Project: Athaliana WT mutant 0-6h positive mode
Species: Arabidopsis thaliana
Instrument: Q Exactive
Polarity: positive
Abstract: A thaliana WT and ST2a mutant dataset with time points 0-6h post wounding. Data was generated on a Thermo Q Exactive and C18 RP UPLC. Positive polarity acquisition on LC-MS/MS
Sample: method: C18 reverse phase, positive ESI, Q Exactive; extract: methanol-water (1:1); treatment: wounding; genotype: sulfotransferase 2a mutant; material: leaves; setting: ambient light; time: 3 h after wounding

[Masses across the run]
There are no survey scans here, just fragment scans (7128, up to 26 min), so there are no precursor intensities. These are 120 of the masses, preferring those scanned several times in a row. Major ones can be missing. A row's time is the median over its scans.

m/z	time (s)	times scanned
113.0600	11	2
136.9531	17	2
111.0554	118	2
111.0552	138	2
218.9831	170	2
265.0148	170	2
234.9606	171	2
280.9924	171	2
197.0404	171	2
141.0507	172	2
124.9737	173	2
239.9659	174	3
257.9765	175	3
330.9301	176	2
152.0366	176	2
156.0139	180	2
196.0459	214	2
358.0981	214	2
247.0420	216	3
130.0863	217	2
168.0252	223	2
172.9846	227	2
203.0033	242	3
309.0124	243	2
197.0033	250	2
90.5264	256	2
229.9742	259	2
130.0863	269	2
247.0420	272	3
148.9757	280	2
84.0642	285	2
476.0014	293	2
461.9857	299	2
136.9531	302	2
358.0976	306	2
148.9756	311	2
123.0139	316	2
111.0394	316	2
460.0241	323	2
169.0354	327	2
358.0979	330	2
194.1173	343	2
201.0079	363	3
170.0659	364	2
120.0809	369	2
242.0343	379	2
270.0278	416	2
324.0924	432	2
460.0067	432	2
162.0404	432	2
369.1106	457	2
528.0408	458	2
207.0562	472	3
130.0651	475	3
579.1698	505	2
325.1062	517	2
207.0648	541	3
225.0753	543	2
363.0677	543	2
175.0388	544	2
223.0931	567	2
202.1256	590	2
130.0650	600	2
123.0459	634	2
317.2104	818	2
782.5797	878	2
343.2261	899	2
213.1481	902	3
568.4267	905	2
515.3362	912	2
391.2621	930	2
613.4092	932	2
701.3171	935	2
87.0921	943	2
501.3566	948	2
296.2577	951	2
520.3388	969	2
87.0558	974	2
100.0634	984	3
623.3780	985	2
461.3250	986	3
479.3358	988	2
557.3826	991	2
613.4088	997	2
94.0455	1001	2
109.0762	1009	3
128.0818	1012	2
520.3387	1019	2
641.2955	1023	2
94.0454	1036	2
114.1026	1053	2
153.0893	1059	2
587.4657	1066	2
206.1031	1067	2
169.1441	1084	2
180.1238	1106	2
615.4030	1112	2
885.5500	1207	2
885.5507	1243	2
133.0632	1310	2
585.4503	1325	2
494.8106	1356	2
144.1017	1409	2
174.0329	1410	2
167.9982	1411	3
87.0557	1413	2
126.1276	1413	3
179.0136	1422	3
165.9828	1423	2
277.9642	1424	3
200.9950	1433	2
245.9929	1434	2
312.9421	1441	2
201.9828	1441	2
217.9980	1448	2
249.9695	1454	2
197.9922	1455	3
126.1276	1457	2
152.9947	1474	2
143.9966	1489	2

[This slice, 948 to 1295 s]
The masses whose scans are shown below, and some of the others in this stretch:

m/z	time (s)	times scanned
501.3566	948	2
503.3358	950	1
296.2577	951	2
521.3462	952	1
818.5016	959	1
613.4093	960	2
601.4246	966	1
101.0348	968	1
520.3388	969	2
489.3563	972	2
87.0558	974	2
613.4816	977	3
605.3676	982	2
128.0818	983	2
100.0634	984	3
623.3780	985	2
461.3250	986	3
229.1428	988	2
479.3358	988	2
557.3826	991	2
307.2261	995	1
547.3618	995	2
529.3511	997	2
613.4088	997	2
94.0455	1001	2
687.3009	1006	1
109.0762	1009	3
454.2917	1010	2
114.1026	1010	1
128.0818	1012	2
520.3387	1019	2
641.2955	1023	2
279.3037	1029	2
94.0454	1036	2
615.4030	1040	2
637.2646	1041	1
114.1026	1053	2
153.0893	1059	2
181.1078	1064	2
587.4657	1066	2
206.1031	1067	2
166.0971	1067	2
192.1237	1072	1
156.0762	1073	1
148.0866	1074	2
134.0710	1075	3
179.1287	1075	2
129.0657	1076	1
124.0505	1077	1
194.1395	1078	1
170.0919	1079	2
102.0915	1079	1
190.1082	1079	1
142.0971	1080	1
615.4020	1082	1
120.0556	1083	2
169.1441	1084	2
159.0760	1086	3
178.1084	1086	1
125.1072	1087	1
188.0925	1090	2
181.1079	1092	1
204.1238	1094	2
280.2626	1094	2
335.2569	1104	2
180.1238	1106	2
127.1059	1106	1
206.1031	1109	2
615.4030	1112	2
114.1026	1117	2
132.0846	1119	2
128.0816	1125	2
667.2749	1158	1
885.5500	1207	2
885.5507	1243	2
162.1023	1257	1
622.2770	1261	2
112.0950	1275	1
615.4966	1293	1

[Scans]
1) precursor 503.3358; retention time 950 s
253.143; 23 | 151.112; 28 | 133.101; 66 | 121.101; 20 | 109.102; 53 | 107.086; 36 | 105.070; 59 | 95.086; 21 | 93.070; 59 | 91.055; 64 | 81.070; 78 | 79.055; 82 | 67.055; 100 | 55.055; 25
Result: Formula only (level 4): ion C30H47O6+; adduct uncertain.
Assigned peaks: 151.112 C10H15O+; 133.101 C10H13+; 121.101 C9H13+; 109.102 C8H13+; 107.086 C8H11+; 105.070 C8H9+; 95.086 C7H11+; 93.070 C7H9+; 91.055 C7H7+; 81.070 C6H9+; 79.055 C6H7+; 67.055 C5H7+; 55.055 C4H7+

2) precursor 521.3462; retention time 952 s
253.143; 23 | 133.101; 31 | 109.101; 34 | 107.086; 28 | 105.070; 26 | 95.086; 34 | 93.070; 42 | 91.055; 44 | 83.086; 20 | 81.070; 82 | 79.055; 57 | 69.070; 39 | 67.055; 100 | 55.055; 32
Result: Ion formula C30H49O7+; adduct and structure open.
Assigned peaks: 253.143 C14H21O4+; 133.101 C10H13+; 109.101 C8H13+; 107.086 C8H11+; 105.070 C8H9+; 95.086 C7H11+; 93.070 C7H9+; 91.055 C7H7+; 83.086 C6H11+; 81.070 C6H9+; 79.055 C6H7+; 69.070 C5H9+; 67.055 C5H7+; 55.055 C4H7+

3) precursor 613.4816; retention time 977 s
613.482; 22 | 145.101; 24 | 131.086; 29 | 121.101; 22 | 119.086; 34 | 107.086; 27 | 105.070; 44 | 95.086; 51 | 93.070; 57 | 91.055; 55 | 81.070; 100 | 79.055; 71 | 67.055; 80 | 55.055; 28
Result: C39H65O5+; most likely C39H64O5 as [M+H]+. No structure assigned.
Assigned peaks: 613.482 C39H65O5+ (precursor); 145.101 C11H13+; 131.086 C10H11+; 121.101 C9H13+; 119.086 C9H11+; 107.086 C8H11+; 105.070 C8H9+; 95.086 C7H11+; 93.070 C7H9+; 91.055 C7H7+; 81.070 C6H9+; 79.055 C6H7+; 67.055 C5H7+; 55.055 C4H7+

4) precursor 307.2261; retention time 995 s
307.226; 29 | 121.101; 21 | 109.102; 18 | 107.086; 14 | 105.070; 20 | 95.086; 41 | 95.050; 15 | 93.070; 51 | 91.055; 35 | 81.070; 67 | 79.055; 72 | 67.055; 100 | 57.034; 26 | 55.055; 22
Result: Ion formula C19H31O3+; adduct and structure open.
Assigned peaks: 307.226 C19H31O3+ (precursor); 121.101 C9H13+; 109.102 C8H13+; 107.086 C8H11+; 105.070 C8H9+; 95.086 C7H11+; 95.050 C6H7O+; 93.070 C7H9+; 91.055 C7H7+; 81.070 C6H9+; 79.055 C6H7+; 67.055 C5H7+; 57.034 C3H5O+; 55.055 C4H7+

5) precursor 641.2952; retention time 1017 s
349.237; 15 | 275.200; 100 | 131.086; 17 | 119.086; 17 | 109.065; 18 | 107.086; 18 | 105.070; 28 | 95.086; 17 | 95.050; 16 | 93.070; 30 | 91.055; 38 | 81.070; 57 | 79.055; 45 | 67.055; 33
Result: C36H41N4O7+; most likely C36H40N4O7 as [M+H]+. No structure assigned. This scan alone may not settle the call.
Assigned peaks: 349.237 C19H31N3O3+•; 275.200 C16H25N3O+•; 131.086 C10H11+; 119.086 C9H11+; 109.065 C7H9O+; 107.086 C8H11+; 105.070 C8H9+; 95.086 C7H11+; 95.050 C6H7O+; 93.070 C7H9+; 91.055 C7H7+; 81.070 C6H9+; 79.055 C6H7+; 67.055 C5H7+

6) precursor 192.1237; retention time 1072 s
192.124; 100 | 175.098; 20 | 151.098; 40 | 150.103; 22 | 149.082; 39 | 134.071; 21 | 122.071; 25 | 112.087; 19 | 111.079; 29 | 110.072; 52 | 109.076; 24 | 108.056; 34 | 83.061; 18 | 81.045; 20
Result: Ion formula C9H14N5+; adduct and structure open.
Assigned peaks: 192.124 C9H14N5+ (precursor); 175.098 C9H11N4+ loss of NH3; 151.098 C7H11N4+ loss of C2H3N; 150.103 C8H12N3+ loss of CH2N2; 149.082 C7H9N4+ loss of C2H5N; 134.071 C7H8N3+ loss of C2H6N2; 122.071 C6H8N3+ loss of C3H6N2; 112.087 C5H10N3+ loss of C4H4N2; 110.072 C5H8N3+ loss of C4H6N2; 109.076 C6H9N2+ loss of C3H5N3; 108.056 C5H6N3+ loss of C4H8N2; 83.061 C4H7N2+; 81.045 C4H5N2+

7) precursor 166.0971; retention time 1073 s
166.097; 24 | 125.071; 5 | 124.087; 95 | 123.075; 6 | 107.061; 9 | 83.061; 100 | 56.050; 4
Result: Ion formula C8H12N3O+; adduct and structure open.
Assigned peaks: 166.097 C8H12N3O+ (precursor); 125.071 C6H9N2O+ loss of C2H3N; 124.087 C6H10N3+ loss of C2H2O; 107.061 C6H7N2+ loss of C2H5NO; 83.061 C4H7N2+ loss of C4H5NO

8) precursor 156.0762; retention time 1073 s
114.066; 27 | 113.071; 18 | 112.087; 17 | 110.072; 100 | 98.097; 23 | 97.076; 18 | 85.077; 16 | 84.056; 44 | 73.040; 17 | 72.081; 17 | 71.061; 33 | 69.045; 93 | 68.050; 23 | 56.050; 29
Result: C6H10N3O2+; most likely C6H9N3O2 as [M+H]+. No structure assigned.
Assigned peaks: 114.066 C4H8N3O+ loss of C2H2O; 113.071 C5H9N2O+ loss of HNCO; 112.087 C5H10N3+ loss of CO2; 110.072 C5H8N3+ loss of CH2O2; 97.076 C5H9N2+ loss of CHNO2; 85.077 C4H9N2+ loss of C2HNO2; 84.056 C3H6N3+ loss of C3H4O2; 73.040 C2H5N2O+ loss of C4H5NO; 72.081 C4H10N+ loss of C2N2O2; 71.061 C3H7N2+ loss of C3H3NO2; 69.045 C3H5N2+ loss of C3H5NO2; 68.050 C4H6N+ loss of C2H4N2O2; 56.050 C3H6N+
Structure candidates for C6H9N3O2 [M+H]+, most likely first: 0.13 histidine, NC(Cc1c[nH]cn1)C(=O)O; 0.07 3-(1-Pyrazolyl)-alanine, NC(Cn1cccn1)C(=O)O; 0.07 2-(pyrazol-1-ylamino)propanoic acid, CC(Nn1cccn1)C(=O)O; 0.73 not listed

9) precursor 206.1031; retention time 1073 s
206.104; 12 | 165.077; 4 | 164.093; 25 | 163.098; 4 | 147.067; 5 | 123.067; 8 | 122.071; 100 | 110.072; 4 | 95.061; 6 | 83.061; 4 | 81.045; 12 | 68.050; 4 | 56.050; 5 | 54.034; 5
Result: Ion formula C9H12N5O+; adduct and structure open. Another ion of the same compound would help confirm this.
Assigned peaks: 206.104 C9H12N5O+ (precursor); 165.077 C7H9N4O+ loss of C2H3N; 164.093 C7H10N5+ loss of C2H2O; 163.098 C8H11N4+ loss of HNCO; 147.067 C7H7N4+ loss of C2H5NO; 123.067 C5H7N4+ loss of C4H5NO; 122.071 C6H8N3+ loss of C3H4N2O; 110.072 C5H8N3+ loss of C4H4N2O; 95.061 C5H7N2+; 83.061 C4H7N2+; 81.045 C4H5N2+; 68.050 C4H6N+; 56.050 C3H6N+; 54.034 C3H4N+

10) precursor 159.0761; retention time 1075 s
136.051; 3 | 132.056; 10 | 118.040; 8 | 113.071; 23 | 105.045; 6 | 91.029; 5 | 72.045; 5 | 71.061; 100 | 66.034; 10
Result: C6H11N2O3+; most likely C6H10N2O3 as [M+H]+. No structure assigned.
Assigned peaks: 113.071 C5H9N2O+ loss of CH2O2; 105.045 C6H5N2+ loss of 3 H2O; 91.029 C5H3N2+; 72.045 C3H6NO+ loss of C3H5NO2; 71.061 C3H7N2+ loss of C3H4O3; 66.034 C4H4N+ loss of C2H7NO3
Structure candidates for C6H10N2O3 [M+H]+, most likely first: 0.27 5-hydroxyectoine, CC1=NC(C(=O)O)C(O)CN1; 0.04 7-oxo-1,4-diazepane-2-carboxylic acid, O=C1CCNCC(C(=O)O)N1; 0.69 not listed

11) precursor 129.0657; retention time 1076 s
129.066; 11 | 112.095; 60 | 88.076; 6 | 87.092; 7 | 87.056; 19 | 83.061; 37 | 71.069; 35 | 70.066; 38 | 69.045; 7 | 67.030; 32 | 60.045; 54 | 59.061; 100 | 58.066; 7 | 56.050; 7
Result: Ion formula C5H9N2O2+; adduct and structure open.
Assigned peaks: 129.066 C5H9N2O2+ (precursor); 87.056 C3H7N2O+ loss of C2H2O; 83.061 C4H7N2+ loss of CH2O2; 70.066 C4H8N+ loss of CHNO2; 69.045 C3H5N2+ loss of C2H4O2; 67.030 C3H3N2+ loss of C2H6O2; 60.045 C2H6NO+ loss of C3H3NO; 59.061 C2H7N2+ loss of C3H2O2; 58.066 C3H8N+ loss of C2HNO2; 56.050 C3H6N+ loss of C2H3NO2

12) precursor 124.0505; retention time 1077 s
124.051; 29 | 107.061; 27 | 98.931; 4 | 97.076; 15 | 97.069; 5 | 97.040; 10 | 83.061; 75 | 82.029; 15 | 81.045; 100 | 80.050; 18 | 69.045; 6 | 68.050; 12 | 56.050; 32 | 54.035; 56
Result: C5H6N3O+; most likely C5H5N3O as [M+H]+. No structure assigned.
Assigned peaks: 124.051 C5H6N3O+ (precursor); 97.040 C4H5N2O+ loss of HCN; 82.029 C4H4NO+ loss of CH2N2; 81.045 C4H5N2+ loss of HNCO; 69.045 C3H5N2+ loss of C2HNO; 68.050 C4H6N+ loss of CN2O; 56.050 C3H6N+ loss of C2N2O; 54.035 C3H4N+ loss of C2H2N2O
Structure candidates for C5H5N3O [M+H]+, most likely first: 0.38 Pyrazinamide, NC(=O)c1cnccn1; 0.03 1H-furo[2,3-d]imidazol-2-amine, Nc1nc2occc2[nH]1; 0.59 not listed

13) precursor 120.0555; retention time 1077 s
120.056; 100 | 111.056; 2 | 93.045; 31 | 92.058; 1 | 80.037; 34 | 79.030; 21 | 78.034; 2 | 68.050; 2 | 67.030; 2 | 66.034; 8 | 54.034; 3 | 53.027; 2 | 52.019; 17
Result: Ion formula C6H6N3+; adduct and structure open.
Assigned peaks: 120.056 C6H6N3+ (precursor); 93.045 C5H5N2+ loss of HCN; 80.037 C4H4N2+•; 79.030 C4H3N2+ loss of C2H3N; 78.034 C5H4N+ loss of CH2N2; 67.030 C3H3N2+ loss of C3H3N; 66.034 C4H4N+ loss of C2H2N2; 54.034 C3H4N+ loss of C3H2N2; 52.019 C3H2N+ loss of C3H4N2

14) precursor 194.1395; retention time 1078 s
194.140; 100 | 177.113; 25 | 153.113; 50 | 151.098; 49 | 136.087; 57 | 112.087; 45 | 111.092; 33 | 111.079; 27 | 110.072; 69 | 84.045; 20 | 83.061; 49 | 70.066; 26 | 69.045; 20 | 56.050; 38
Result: Ion formula C9H16N5+; adduct and structure open.
Assigned peaks: 194.140 C9H16N5+ (precursor); 153.113 C7H13N4+ loss of C2H3N; 151.098 C7H11N4+ loss of C2H5N; 136.087 C7H10N3+ loss of C2H6N2; 112.087 C5H10N3+ loss of C4H6N2; 111.092 C6H11N2+ loss of C3H5N3; 110.072 C5H8N3+ loss of C4H8N2; 83.061 C4H7N2+; 70.066 C4H8N+; 69.045 C3H5N2+; 56.050 C3H6N+

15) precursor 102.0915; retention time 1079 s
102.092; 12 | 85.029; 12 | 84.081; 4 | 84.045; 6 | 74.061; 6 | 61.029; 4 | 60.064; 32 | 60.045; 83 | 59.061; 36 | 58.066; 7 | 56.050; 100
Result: Ion formula C5H12NO+; adduct and structure open.
Assigned peaks: 102.092 C5H12NO+ (precursor); 84.081 C5H10N+ loss of H2O; 74.061 C3H8NO+ loss of C2H4; 60.045 C2H6NO+ loss of C3H6; 58.066 C3H8N+ loss of C2H4O; 56.050 C3H6N+ loss of C2H6O

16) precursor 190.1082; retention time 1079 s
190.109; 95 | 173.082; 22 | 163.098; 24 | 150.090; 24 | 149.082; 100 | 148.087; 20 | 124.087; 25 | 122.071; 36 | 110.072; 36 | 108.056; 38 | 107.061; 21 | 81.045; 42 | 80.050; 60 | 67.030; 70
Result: Ion formula C9H12N5+; adduct and structure open.
Assigned peaks: 190.109 C9H12N5+ (precursor); 173.082 C9H9N4+ loss of NH3; 163.098 C8H11N4+ loss of HCN; 150.090 C7H10N4+•; 149.082 C7H9N4+ loss of C2H3N; 148.087 C8H10N3+ loss of CH2N2; 124.087 C6H10N3+ loss of C3H2N2; 122.071 C6H8N3+ loss of C3H4N2; 110.072 C5H8N3+ loss of C4H4N2; 108.056 C5H6N3+ loss of C4H6N2; 107.061 C6H7N2+ loss of C3H5N3; 81.045 C4H5N2+; 80.050 C5H6N+; 67.030 C3H3N2+

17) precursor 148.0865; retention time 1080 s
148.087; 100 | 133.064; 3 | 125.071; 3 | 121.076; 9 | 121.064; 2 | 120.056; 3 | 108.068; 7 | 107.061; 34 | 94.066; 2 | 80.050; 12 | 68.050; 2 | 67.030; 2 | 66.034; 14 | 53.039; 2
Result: Ion formula C8H10N3+; adduct and structure open. Possibly formed in the source.
Assigned peaks: 148.087 C8H10N3+ (precursor); 121.076 C7H9N2+ loss of HCN; 120.056 C6H6N3+ loss of C2H4; 108.068 C6H8N2+•; 107.061 C6H7N2+ loss of C2H3N; 94.066 C6H8N+ loss of C2H2N2; 80.050 C5H6N+ loss of C3H4N2; 68.050 C4H6N+ loss of C4H4N2; 67.030 C3H3N2+ loss of C5H7N; 66.034 C4H4N+ loss of C4H6N2; 53.039 C4H5+ loss of C4H5N3

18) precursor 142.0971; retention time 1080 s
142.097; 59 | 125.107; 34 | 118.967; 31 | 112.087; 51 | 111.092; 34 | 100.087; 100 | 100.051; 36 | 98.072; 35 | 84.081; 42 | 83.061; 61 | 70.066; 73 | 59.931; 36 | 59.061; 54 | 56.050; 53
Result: Ion formula C6H12N3O+; adduct and structure open.
Assigned peaks: 142.097 C6H12N3O+ (precursor); 112.087 C5H10N3+ loss of CH2O; 100.087 C4H10N3+ loss of C2H2O; 100.051 C3H6N3O+ loss of C3H6; 98.072 C4H8N3+ loss of C2H4O; 84.081 C5H10N+ loss of CH2N2O; 83.061 C4H7N2+ loss of C2H5NO; 70.066 C4H8N+ loss of C2H4N2O; 59.061 C2H7N2+ loss of C4H5NO; 56.050 C3H6N+ loss of C3H6N2O

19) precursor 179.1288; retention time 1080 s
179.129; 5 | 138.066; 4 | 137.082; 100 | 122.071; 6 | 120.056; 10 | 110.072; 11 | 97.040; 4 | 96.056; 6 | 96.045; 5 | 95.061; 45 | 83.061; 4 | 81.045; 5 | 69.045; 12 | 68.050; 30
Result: Ion formula C9H15N4+; adduct and structure open.
Assigned peaks: 179.129 C9H15N4+ (precursor); 137.082 C6H9N4+ loss of C3H6; 122.071 C6H8N3+ loss of C3H7N; 120.056 C6H6N3+ loss of C3H9N; 110.072 C5H8N3+ loss of C4H7N; 96.056 C4H6N3+ loss of C5H9N; 95.061 C5H7N2+ loss of C4H8N2; 81.045 C4H5N2+ loss of C5H10N2; 69.045 C3H5N2+; 68.050 C4H6N+

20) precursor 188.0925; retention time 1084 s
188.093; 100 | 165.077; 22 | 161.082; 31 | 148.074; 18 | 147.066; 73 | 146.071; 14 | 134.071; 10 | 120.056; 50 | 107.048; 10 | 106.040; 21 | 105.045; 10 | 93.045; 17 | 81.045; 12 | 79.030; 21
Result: Ion formula C9H10N5+; adduct and structure open.
Assigned peaks: 188.093 C9H10N5+ (precursor); 161.082 C8H9N4+ loss of HCN; 148.074 C7H8N4+•; 147.066 C7H7N4+ loss of C2H3N; 146.071 C8H8N3+ loss of CH2N2; 134.071 C7H8N3+ loss of C2H2N2; 120.056 C6H6N3+ loss of C3H4N2; 107.048 C5H5N3+•; 106.040 C5H4N3+ loss of C4H6N2; 105.045 C6H5N2+ loss of C3H5N3; 93.045 C5H5N2+ loss of C4H5N3; 81.045 C4H5N2+; 79.030 C4H3N2+

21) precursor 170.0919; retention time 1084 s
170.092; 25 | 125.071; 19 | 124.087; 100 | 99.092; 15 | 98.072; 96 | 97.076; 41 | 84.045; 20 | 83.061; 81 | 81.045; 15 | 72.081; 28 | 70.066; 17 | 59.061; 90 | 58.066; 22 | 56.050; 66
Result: Ion formula C7H12N3O2+; adduct and structure open.
Assigned peaks: 170.092 C7H12N3O2+ (precursor); 125.071 C6H9N2O+ loss of CH3NO; 124.087 C6H10N3+ loss of CH2O2; 99.092 C5H11N2+ loss of C2HNO2; 98.072 C4H8N3+ loss of C3H4O2; 97.076 C5H9N2+ loss of C2H3NO2; 84.045 C4H6NO+ loss of C3H6N2O; 83.061 C4H7N2+ loss of C3H5NO2; 81.045 C4H5N2+ loss of C3H7NO2; 72.081 C4H10N+ loss of C3H2N2O2; 70.066 C4H8N+; 59.061 C2H7N2+; 58.066 C3H8N+; 56.050 C3H6N+

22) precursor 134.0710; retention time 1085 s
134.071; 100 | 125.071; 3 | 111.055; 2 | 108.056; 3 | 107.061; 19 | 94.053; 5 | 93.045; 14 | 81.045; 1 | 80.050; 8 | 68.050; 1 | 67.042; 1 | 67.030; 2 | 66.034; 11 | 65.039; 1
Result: Ion formula C7H8N3+; adduct and structure open.
Assigned peaks: 134.071 C7H8N3+ (precursor); 108.056 C5H6N3+ loss of C2H2; 107.061 C6H7N2+ loss of HCN; 94.053 C5H6N2+•; 93.045 C5H5N2+ loss of C2H3N; 81.045 C4H5N2+ loss of C3H3N; 80.050 C5H6N+ loss of C2H2N2; 68.050 C4H6N+ loss of C3H2N2; 67.030 C3H3N2+ loss of C4H5N; 66.034 C4H4N+ loss of C3H4N2; 65.039 C5H5+ loss of C2H3N3

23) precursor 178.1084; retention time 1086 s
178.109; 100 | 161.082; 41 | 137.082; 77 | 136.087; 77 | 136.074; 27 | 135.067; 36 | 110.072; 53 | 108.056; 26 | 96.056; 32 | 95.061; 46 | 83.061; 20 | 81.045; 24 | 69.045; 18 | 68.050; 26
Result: Ion formula C8H12N5+; adduct and structure open.
Assigned peaks: 178.109 C8H12N5+ (precursor); 161.082 C8H9N4+ loss of NH3; 137.082 C6H9N4+ loss of C2H3N; 136.087 C7H10N3+ loss of CH2N2; 136.074 C6H8N4+•; 135.067 C6H7N4+ loss of C2H5N; 110.072 C5H8N3+ loss of C3H4N2; 108.056 C5H6N3+ loss of C3H6N2; 96.056 C4H6N3+ loss of C4H6N2; 95.061 C5H7N2+ loss of C3H5N3; 83.061 C4H7N2+ loss of C4H5N3; 81.045 C4H5N2+ loss of C4H7N3; 69.045 C3H5N2+; 68.050 C4H6N+

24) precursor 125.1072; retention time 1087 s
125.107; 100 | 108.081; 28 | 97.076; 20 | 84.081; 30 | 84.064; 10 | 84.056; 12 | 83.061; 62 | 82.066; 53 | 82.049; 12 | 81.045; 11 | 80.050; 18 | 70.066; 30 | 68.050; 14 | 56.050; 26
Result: Ion formula C7H13N2+; adduct and structure open.
Assigned peaks: 125.107 C7H13N2+ (precursor); 108.081 C7H10N+ loss of NH3; 97.076 C5H9N2+ loss of C2H4; 84.081 C5H10N+ loss of C2H3N; 83.061 C4H7N2+ loss of C3H6; 82.066 C5H8N+ loss of C2H5N; 81.045 C4H5N2+ loss of C3H8; 80.050 C5H6N+ loss of C2H7N; 70.066 C4H8N+ loss of C3H5N; 68.050 C4H6N+ loss of C3H7N; 56.050 C3H6N+ loss of C4H7N

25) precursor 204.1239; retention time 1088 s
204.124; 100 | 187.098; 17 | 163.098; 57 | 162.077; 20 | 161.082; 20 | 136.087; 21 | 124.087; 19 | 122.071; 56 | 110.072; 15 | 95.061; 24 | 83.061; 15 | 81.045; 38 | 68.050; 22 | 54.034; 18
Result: Ion formula C10H14N5+; adduct and structure open.
Assigned peaks: 204.124 C10H14N5+ (precursor); 187.098 C10H11N4+ loss of NH3; 163.098 C8H11N4+ loss of C2H3N; 162.077 C7H8N5+ loss of C3H6; 161.082 C8H9N4+ loss of C2H5N; 136.087 C7H10N3+ loss of C3H4N2; 124.087 C6H10N3+ loss of C4H4N2; 122.071 C6H8N3+ loss of C4H6N2; 110.072 C5H8N3+ loss of C5H6N2; 95.061 C5H7N2+; 83.061 C4H7N2+; 81.045 C4H5N2+; 68.050 C4H6N+; 54.034 C3H4N+

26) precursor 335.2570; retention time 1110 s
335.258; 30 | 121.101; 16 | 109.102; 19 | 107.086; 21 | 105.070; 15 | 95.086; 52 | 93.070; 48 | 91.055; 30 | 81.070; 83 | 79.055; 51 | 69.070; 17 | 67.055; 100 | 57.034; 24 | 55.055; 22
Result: Ion formula C21H35O3+; adduct and structure open.
Assigned peaks: 335.258 C21H35O3+ (precursor); 121.101 C9H13+; 109.102 C8H13+; 107.086 C8H11+; 105.070 C8H9+; 95.086 C7H11+; 93.070 C7H9+; 91.055 C7H7+; 81.070 C6H9+; 79.055 C6H7+; 69.070 C5H9+; 67.055 C5H7+; 57.034 C3H5O+; 55.055 C4H7+

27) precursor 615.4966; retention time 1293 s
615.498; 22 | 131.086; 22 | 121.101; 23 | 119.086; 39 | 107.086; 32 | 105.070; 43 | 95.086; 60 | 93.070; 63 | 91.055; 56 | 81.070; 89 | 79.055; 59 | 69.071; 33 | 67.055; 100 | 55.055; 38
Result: C39H67O5+; most likely C39H66O5 as [M+H]+. No structure assigned.
Assigned peaks: 615.498 C39H67O5+ (precursor); 131.086 C10H11+; 121.101 C9H13+; 119.086 C9H11+; 107.086 C8H11+; 105.070 C8H9+; 95.086 C7H11+; 93.070 C7H9+; 91.055 C7H7+; 81.070 C6H9+; 79.055 C6H7+; 69.071 C5H9+; 67.055 C5H7+; 55.055 C4H7+

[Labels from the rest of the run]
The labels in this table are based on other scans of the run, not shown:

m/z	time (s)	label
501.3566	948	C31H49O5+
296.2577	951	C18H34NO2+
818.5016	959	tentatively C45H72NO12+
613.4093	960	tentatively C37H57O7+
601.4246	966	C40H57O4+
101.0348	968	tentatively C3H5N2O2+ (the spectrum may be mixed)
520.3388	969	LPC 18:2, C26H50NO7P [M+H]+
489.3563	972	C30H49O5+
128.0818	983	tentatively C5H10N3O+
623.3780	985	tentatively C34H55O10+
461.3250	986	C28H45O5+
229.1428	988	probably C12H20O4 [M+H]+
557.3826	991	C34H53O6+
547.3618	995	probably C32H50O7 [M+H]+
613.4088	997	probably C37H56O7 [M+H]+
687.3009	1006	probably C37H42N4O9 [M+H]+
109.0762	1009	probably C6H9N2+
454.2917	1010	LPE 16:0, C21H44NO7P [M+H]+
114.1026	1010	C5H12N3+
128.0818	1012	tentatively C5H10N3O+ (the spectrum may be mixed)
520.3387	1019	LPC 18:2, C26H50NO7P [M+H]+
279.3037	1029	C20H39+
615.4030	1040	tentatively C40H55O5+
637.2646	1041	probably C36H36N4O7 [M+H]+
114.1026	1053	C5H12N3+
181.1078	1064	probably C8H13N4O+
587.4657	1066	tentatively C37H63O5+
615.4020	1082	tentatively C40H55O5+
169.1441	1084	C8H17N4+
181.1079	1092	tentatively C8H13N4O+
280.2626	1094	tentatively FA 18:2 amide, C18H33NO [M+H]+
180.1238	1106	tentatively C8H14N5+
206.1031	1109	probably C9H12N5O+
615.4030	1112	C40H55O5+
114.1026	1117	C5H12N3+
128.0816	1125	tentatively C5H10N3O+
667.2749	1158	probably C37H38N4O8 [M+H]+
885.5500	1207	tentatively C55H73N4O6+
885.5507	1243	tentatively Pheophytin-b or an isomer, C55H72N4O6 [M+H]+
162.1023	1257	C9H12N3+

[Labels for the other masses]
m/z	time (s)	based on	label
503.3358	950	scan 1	C30H47O6+
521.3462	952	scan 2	C30H49O7+
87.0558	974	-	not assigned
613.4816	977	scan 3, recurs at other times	probably C39H64O5 [M+H]+ (perhaps background, or a peak's tail)
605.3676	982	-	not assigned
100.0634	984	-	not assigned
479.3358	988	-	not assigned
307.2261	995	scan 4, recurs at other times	C19H31O3+ (perhaps background, or a peak's tail)
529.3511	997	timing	probably [M+H-H2O]+ of the molecule that gives 547.3618 (C32H50O7)
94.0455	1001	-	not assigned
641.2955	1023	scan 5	probably C36H40N4O7 [M+H]+
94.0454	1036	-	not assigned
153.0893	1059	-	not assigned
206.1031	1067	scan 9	probably C9H12N5O+
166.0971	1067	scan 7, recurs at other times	C8H12N3O+ (perhaps background, or a peak's tail)
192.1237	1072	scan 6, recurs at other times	C9H14N5+ (perhaps background, or a peak's tail)
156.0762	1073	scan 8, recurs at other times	probably C6H9N3O2 [M+H]+ (perhaps background, or a peak's tail)
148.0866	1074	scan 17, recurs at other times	C8H10N3+ (perhaps background, or a peak's tail)
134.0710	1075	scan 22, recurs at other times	C7H8N3+ (perhaps background, or a peak's tail)
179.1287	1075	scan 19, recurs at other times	C9H15N4+ (perhaps background, or a peak's tail)
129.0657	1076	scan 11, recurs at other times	C5H9N2O2+ (perhaps background, or a peak's tail)
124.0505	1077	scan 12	probably C5H5N3O [M+H]+
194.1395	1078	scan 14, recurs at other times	C9H16N5+ (perhaps background, or a peak's tail)
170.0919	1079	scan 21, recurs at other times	C7H12N3O2+ (perhaps background, or a peak's tail)
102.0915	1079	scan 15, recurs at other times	C5H12NO+ (perhaps background, or a peak's tail)
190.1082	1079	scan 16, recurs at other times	C9H12N5+ (perhaps background, or a peak's tail)
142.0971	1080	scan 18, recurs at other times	C6H12N3O+ (perhaps background, or a peak's tail)
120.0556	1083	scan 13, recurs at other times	C6H6N3+ (perhaps background, or a peak's tail)
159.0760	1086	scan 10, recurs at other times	probably C6H10N2O3 [M+H]+ (perhaps background, or a peak's tail)
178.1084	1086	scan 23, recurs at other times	C8H12N5+ (perhaps background, or a peak's tail)
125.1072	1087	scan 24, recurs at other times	C7H13N2+ (perhaps background, or a peak's tail)
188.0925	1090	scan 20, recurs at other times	C9H10N5+ (perhaps background, or a peak's tail)
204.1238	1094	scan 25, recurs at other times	C10H14N5+ (perhaps background, or a peak's tail)
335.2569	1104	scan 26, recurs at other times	C21H35O3+ (perhaps background, or a peak's tail)
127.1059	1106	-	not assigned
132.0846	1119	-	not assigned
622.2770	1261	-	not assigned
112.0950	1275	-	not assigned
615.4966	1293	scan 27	probably C39H66O5 [M+H]+

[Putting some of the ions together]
- At 995 s, 2 masses probably come from one molecule, C32H50O7: 547.3618 [M+H]+ and 529.3511 [M+H-H2O]+.